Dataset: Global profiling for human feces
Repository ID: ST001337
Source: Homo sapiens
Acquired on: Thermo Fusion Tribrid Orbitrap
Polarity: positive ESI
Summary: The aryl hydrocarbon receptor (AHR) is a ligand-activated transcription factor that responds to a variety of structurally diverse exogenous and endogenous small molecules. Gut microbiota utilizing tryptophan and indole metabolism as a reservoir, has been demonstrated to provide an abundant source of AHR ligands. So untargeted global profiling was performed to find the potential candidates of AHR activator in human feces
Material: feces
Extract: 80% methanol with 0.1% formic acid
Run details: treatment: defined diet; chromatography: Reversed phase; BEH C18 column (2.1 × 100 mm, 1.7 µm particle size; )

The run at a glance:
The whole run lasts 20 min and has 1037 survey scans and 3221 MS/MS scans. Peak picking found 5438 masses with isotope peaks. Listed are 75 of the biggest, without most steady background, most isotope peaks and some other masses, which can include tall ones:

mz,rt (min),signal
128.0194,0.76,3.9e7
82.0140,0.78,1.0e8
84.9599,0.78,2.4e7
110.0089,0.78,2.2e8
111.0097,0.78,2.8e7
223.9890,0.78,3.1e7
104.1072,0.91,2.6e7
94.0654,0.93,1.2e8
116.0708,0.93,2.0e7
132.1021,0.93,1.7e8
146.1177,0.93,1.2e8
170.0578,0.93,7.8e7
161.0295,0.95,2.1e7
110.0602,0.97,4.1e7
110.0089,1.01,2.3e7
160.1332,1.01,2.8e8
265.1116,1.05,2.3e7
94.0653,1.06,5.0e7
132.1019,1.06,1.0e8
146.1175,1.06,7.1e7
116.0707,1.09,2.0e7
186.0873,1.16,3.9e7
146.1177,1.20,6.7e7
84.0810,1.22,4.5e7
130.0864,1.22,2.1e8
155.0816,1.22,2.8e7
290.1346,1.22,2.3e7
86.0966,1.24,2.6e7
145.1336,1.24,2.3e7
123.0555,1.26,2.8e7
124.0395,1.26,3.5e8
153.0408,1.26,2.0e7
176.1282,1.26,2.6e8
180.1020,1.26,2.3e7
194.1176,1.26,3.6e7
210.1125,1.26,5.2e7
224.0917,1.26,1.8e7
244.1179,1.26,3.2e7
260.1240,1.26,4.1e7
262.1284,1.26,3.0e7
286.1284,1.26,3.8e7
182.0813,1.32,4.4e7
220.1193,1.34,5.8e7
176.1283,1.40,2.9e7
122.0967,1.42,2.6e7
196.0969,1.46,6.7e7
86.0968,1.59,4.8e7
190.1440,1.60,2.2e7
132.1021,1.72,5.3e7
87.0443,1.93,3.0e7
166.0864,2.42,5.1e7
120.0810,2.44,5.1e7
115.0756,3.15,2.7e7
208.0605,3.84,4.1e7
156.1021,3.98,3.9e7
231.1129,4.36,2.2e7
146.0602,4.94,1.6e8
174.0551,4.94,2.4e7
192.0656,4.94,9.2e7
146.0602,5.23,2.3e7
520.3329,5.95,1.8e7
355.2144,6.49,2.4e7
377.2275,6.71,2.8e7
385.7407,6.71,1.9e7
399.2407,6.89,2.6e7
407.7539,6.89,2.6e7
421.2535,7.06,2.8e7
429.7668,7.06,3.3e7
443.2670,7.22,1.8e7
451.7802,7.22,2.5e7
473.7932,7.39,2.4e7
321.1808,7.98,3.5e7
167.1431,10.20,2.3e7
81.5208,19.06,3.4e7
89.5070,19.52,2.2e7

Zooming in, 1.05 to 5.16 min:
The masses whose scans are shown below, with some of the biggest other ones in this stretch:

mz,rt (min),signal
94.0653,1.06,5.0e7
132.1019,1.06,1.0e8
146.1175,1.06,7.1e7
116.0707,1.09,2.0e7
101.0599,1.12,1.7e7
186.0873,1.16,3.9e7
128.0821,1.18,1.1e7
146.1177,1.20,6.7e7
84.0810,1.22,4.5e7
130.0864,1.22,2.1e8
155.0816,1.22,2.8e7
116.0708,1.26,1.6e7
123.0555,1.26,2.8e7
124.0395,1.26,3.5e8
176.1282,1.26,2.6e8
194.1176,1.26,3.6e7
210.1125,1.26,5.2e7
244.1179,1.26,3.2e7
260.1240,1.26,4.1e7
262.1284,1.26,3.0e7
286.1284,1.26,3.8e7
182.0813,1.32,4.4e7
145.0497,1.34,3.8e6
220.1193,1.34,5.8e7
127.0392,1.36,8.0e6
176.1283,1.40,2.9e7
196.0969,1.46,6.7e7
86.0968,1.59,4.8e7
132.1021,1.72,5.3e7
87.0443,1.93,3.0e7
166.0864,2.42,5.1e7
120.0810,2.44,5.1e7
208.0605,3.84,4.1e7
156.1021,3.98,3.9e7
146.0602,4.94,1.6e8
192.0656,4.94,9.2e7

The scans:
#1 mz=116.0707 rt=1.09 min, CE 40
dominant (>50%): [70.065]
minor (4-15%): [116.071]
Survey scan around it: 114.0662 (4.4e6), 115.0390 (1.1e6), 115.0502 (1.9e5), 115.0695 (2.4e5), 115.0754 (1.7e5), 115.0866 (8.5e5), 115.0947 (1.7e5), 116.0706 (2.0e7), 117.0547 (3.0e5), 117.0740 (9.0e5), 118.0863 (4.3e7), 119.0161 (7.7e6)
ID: Likely Proline, O=C(O)C1CCCN1 (C5H9NO2, [M+H]+). (p = 0.77). Likely class: Carboxylic acids and derivatives.
Ranked candidates for C5H9NO2 [M+H]+: Proline, O=C(O)C1CCCN1 0.77; 2-(prop-1-enylamino)acetic acid, CC=CNCC(=O)O 0.03; something else 0.20
Annotated peaks: 116.071: C5H10NO2+ precursor; 70.065: C4H8N+ pyrrolinium (proline/pyrrolidine immonium)

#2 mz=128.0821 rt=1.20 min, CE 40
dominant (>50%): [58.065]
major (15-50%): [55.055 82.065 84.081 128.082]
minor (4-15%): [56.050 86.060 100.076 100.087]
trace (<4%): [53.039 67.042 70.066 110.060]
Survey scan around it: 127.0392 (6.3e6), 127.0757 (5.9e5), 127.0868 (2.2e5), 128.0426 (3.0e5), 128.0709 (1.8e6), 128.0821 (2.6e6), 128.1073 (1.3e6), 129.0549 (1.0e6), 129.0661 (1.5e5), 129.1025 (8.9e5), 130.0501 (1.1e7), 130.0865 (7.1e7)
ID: Tentatively 2-imino-1,5-dimethylimidazolidin-4-one, CC1C(=O)NC(=N)N1C (C5H9N3O, [M+H]+). (p = 0.62) The spectrum may be mixed.
Ranked candidates for C5H9N3O [M+H]+: 2-imino-1,5-dimethylimidazolidin-4-one, CC1C(=O)NC(=N)N1C 0.62; 2-amino-4,4-dimethyl-1H-imidazol-5-one, CC1(C)N=C(N)NC1=O 0.18; something else 0.20
Annotated peaks: 128.082: C5H10N3O+ precursor; 100.087: C4H10N3+ (CO lost); 86.060: C4H8NO+ (CH2N2 lost); 58.065: C3H8N+ (C2H2N2O lost); 56.050: C3H6N+ (C2H4N2O lost); 55.055: C4H7+ (CH3N3O lost)

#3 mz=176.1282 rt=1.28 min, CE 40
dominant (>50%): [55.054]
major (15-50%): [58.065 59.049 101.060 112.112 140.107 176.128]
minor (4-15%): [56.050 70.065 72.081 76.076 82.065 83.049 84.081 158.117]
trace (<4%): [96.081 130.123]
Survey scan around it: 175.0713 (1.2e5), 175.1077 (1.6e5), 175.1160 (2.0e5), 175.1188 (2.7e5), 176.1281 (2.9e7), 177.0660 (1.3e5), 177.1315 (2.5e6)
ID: Likely 5-(2-hydroxypropylamino)pentanoic acid, CC(O)CNCCCCC(=O)O (C8H17NO3, [M+H]+). (p = 0.77).
Ranked candidates for C8H17NO3 [M+H]+: 5-(2-hydroxypropylamino)pentanoic acid, CC(O)CNCCCCC(=O)O 0.77; something else 0.23
Annotated peaks: 176.128: C8H18NO3+ precursor; 158.117: C8H16NO2+ (H2O lost); 140.107: C8H14NO+ (2 H2O lost); 112.112: C7H14N+ (CH2O2 + H2O lost); 101.060: C5H9O2+ (*CCCCC(=O)O); 84.081: C5H10N+ (C3H8O3 lost); 83.049: C5H7O+; 82.065: C5H8N+; 76.076: C3H10NO+; 72.081: C4H10N+; 70.065: C4H8N+; 59.049: C3H7O+; 58.065: C3H8N+; 56.050: C3H6N+; 55.054: C4H7+

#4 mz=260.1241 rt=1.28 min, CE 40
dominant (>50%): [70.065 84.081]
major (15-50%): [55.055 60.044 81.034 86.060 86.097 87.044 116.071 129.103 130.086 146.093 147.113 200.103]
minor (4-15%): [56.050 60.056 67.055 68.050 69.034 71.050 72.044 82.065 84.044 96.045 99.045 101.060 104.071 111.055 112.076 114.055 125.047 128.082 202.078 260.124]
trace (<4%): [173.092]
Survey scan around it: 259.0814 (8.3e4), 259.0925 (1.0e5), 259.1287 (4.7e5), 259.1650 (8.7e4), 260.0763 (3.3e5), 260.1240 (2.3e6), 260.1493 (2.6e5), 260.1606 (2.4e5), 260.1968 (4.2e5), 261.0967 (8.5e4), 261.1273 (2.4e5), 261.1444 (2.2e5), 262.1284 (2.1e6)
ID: Best ion formula, uncertain: C10H18N3O5+. (p = 0.90).
Annotated peaks: 260.124: C10H18N3O5+ precursor; 200.103: C8H14N3O3+ (C2H4O2 lost); 147.113: C6H15N2O2+; 146.093: C5H12N3O2+; 130.086: C6H12NO2+; 129.103: C6H13N2O+; 128.082: C5H10N3O+; 116.071: C5H10NO2+; 114.055: C5H8NO2+; 112.076: C6H10NO+; 111.055: C5H7N2O+; 104.071: C4H10NO2+; 101.060: C5H9O2+; 99.045: C5H7O2+; 96.045: C5H6NO+; 87.044: C4H7O2+; 86.097: C5H12N+; 86.060: C4H8NO+; 84.081: C5H10N+; 84.044: C4H6NO+; 82.065: C5H8N+; 81.034: C5H5O+; 72.044: C3H6NO+; 71.050: C4H7O+; 70.065: C4H8N+; 69.034: C4H5O+; 68.050: C4H6N+; 67.055: C5H7+; 60.044: C2H6NO+; 56.050: C3H6N+; 55.055: C4H7+

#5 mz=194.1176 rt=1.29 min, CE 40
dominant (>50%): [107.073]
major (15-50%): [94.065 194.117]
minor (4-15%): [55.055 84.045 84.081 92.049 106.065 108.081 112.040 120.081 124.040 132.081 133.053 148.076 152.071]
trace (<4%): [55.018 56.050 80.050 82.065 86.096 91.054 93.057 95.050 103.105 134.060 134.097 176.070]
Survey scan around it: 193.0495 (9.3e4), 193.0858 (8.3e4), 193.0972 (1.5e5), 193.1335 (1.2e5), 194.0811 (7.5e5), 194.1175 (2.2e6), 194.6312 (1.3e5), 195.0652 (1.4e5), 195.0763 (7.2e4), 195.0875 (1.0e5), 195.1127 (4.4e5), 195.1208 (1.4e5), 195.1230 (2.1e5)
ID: C11H16NO2+; most likely C11H15NO2 as [M+H]+. No structure assigned. (p = 0.87). Likely class: Pyridines and derivatives.
Annotated peaks: 194.117: C11H16NO2+ precursor; 152.071: C8H10NO2+ (C3H6 lost); 148.076: C9H10NO+ (C2H6O lost); 132.081: C9H10N+ (C2H6O2 lost); 124.040: C6H6NO2+ (C5H10 lost); 120.081: C8H10N+ (C3H6O2 lost); 112.040: C5H6NO2+ (C6H10 lost); 108.081: C7H10N+ (C4H6O2 lost); 107.073: C7H9N+•; 106.065: C7H8N+ (C4H8O2 lost); 94.065: C6H8N+; 92.049: C6H6N+; 84.081: C5H10N+; 84.045: C4H6NO+; 55.055: C4H7+

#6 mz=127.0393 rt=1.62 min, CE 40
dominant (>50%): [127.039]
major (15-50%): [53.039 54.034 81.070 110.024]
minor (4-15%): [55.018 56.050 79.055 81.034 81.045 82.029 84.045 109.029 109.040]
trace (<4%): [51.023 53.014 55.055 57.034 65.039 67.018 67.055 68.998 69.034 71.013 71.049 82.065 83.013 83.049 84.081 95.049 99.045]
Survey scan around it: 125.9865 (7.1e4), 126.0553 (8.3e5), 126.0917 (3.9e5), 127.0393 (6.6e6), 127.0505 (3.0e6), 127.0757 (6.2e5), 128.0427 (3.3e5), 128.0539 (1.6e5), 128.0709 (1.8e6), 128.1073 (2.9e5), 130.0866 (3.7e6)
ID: Composition C6H7O3+; not identified further.

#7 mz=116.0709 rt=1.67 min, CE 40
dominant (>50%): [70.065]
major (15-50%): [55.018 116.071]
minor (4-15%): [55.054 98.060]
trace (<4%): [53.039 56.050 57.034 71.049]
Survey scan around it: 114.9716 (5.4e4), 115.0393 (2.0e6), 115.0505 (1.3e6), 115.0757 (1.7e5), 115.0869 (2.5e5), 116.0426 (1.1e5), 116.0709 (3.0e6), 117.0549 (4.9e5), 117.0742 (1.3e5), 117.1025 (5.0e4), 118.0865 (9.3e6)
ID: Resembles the [M+H]+ spectrum of 5-aminolevulinic acid (NCC(=O)CCC(=O)O, m/z 132.0655); the precursor differs by -O. Formula C5H9NO2, [M+H]+. Likely change: one oxygen fewer (a deoxy form). Treat the relationship as a lead only.
Annotated peaks: 116.071: C5H10NO2+ precursor; 98.060: C5H8NO+ (H2O lost); 71.049: C4H7O+ (CH3NO lost); 70.065: C4H8N+ (CH2O2 lost); 57.034: C3H5O+ (C2H5NO lost); 56.050: C3H6N+ (C2H4O2 lost); 55.054: C4H7+ (CH3NO2 lost); 55.018: C3H3O+ (C2H7NO lost); 53.039: C4H5+ (CH5NO2 lost)

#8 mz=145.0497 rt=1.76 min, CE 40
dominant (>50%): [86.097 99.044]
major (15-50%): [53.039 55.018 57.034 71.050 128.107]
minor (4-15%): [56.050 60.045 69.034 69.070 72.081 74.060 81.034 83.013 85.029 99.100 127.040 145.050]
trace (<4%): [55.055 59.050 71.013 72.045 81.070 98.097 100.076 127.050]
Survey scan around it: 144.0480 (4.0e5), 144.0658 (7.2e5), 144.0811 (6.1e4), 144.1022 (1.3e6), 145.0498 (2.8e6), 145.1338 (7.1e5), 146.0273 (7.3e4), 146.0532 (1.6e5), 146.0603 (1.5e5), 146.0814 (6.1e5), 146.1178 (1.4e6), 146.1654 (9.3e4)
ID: Mass differences fit H2O to 127.040, CH2O2 to 99.044, CH2O2 + H2O to 81.034, C2H2O3 to 71.050.

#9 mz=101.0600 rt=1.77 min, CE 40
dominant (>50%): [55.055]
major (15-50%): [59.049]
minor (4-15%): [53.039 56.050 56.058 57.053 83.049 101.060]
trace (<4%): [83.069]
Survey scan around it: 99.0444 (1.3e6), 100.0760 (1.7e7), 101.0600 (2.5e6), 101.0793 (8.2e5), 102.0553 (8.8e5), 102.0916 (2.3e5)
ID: C5H9O2+; most likely C5H8O2 as [M+H]+. No structure assigned. (p = 0.99).
Ranked candidates for C5H8O2 [M+H]+: 5-valerolactone, O=C1CCCCO1 0.22; Gamma-Valerolactone, CC1CCC(=O)O1 0.05; something else 0.73
Annotated peaks: 101.060: C5H9O2+ precursor; 83.049: C5H7O+ (H2O lost); 59.049: C3H7O+ (C2H2O lost); 55.055: C4H7+ (CH2O2 lost); 53.039: C4H5+ (CH4O2 lost)

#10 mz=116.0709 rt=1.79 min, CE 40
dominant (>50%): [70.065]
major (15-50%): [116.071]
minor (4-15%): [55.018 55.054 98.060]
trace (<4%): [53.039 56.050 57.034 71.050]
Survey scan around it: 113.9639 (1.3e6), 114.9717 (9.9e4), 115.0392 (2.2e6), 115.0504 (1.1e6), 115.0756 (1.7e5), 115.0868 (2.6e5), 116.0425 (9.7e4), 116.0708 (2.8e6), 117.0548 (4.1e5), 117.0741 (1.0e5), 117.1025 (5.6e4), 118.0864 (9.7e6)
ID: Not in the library, but it fragments like 5-aminolevulinic acid (NCC(=O)CCC(=O)O) offset by -15.9949 = -O. Formula C5H9NO2, [M+H]+. Suggests one oxygen fewer (a deoxy form). The formula is firmer than the structure.
Annotated peaks: 116.071: C5H10NO2+ precursor; 98.060: C5H8NO+ (H2O lost); 71.050: C4H7O+ (CH3NO lost); 70.065: C4H8N+ (CH2O2 lost); 57.034: C3H5O+ (C2H5NO lost); 56.050: C3H6N+ (C2H4O2 lost); 55.054: C4H7+ (CH3NO2 lost); 55.018: C3H3O+ (C2H7NO lost); 53.039: C4H5+ (CH5NO2 lost)

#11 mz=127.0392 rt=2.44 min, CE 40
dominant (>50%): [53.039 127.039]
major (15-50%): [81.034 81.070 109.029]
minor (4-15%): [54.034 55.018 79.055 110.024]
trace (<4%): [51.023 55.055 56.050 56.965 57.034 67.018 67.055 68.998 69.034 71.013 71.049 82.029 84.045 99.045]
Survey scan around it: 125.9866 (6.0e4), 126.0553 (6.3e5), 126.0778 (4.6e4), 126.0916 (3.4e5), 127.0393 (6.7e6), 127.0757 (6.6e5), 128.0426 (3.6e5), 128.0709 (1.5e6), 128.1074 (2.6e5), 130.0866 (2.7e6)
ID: Formula C6H6O3, ion [M+H]+. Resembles Maltol (Cc1occc(=O)c1O) but not peak for peak; possibly an isomer. Ambiguous: 5-Hydroxymethyl-2-furancarboxaldehyde (O=Cc1ccc(CO)o1) fits too.
Annotated peaks: 127.039: C6H7O3+ precursor; 109.029: C6H5O2+ (H2O lost); 81.034: C5H5O+ (CH2O2 lost); 71.013: C3H3O2+ (C3H4O lost); 68.998: C3HO2+ (C3H6O lost); 67.018: C4H3O+ (C2H4O2 lost); 55.018: C3H3O+ (C3H4O2 lost); 53.039: C4H5+ (C2H2O3 lost)

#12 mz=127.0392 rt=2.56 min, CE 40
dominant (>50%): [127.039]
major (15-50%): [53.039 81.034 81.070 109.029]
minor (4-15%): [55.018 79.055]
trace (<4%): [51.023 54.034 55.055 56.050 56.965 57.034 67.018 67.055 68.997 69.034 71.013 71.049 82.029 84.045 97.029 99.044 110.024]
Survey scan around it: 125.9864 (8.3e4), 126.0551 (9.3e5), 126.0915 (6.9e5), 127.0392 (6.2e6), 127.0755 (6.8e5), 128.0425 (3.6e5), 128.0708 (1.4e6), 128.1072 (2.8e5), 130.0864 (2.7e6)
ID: Composition C6H7O3+; not identified further. (p = 1.00). Likely class: Pyrans.
Annotated peaks: 127.039: C6H7O3+ precursor; 109.029: C6H5O2+ (H2O lost); 81.034: C5H5O+ (CH2O2 lost); 71.049: C4H7O+ (C2O2 lost); 68.997: C3HO2+ (C3H6O lost); 57.034: C3H5O+ (C3H2O2 lost); 55.018: C3H3O+ (C3H4O2 lost); 53.039: C4H5+ (C2H2O3 lost); 51.023: C4H3+ (C2H4O3 lost)

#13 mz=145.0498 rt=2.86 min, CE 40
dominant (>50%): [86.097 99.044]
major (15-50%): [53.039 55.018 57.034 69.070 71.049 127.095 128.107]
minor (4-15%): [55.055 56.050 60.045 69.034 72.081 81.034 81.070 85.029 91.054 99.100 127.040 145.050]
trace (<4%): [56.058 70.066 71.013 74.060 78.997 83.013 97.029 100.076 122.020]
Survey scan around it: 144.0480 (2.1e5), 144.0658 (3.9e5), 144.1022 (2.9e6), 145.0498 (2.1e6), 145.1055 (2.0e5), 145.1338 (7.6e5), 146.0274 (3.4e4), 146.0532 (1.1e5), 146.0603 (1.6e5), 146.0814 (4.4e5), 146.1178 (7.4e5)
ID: Mass differences fit H2O to 127.040, CH2O2 to 99.044, CH2O2 + H2O to 81.034, C2H2O3 to 71.049.

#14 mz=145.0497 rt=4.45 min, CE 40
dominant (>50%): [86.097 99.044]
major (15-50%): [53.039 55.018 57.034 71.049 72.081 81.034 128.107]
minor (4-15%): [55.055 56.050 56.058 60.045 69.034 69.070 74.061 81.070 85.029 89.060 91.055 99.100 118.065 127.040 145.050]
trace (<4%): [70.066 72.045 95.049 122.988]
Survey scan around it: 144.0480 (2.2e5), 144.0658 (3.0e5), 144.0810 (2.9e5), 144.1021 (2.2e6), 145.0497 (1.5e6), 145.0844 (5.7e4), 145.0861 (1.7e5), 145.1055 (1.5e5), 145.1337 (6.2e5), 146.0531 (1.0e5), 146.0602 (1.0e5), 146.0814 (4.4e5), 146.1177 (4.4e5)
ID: Mass differences fit CH2O2 to 99.044, C2H4O2 to 85.029, CH2O2 + H2O to 81.034, C2H2O3 to 71.049.

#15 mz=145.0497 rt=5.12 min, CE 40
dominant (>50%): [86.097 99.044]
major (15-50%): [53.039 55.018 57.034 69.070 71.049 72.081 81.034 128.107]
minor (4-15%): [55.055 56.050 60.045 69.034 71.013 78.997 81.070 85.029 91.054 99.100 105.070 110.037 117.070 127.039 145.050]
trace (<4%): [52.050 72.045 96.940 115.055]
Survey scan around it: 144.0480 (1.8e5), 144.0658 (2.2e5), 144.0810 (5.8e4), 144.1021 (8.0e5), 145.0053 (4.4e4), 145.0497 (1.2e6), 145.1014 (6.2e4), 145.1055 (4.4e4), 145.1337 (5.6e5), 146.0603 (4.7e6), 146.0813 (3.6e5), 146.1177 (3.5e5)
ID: Mass differences fit CH2O2 to 99.044, C2H4O2 to 85.029, CH2O2 + H2O to 81.034, C2H2O3 to 71.049.

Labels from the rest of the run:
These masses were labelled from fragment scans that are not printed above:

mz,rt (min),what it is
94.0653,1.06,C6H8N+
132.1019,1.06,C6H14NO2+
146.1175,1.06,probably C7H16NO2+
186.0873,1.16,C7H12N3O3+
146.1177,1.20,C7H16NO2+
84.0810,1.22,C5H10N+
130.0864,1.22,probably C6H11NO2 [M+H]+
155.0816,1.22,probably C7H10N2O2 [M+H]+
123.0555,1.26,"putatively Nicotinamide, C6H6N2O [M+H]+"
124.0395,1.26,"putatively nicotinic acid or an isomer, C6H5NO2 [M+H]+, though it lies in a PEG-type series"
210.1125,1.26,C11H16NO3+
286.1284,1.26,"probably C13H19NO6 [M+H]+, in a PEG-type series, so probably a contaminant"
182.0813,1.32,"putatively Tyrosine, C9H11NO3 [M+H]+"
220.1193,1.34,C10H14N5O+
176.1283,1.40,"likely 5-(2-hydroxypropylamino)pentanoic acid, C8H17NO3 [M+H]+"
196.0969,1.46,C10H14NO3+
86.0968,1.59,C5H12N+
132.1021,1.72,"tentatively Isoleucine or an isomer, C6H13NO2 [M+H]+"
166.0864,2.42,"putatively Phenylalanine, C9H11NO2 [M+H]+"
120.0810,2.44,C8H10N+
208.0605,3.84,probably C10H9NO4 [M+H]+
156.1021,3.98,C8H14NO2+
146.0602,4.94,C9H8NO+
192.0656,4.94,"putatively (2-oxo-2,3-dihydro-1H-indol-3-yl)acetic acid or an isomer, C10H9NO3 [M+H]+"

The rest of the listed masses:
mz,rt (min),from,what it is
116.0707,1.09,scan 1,"likely Proline, C5H9NO2 [M+H]+"
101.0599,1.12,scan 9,probably C5H8O2 [M+H]+
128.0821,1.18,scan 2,"tentatively 2-imino-1,5-dimethylimidazolidin-4-one, C5H9N3O [M+H]+ (the spectrum may be mixed)"
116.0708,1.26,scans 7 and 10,probably C5H9NO2 [M+H]+
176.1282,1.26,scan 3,"likely 5-(2-hydroxypropylamino)pentanoic acid, C8H17NO3 [M+H]+"
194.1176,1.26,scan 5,probably C11H15NO2 [M+H]+
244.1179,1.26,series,"probably a PEG-type polymer or detergent, one of a series 44.026 Da apart in neutral mass"
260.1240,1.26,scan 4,tentatively C10H18N3O5+
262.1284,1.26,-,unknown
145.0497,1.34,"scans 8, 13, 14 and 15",unknown
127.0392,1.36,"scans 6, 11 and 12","tentatively Maltol or an isomer, C6H6O3 [M+H]+"
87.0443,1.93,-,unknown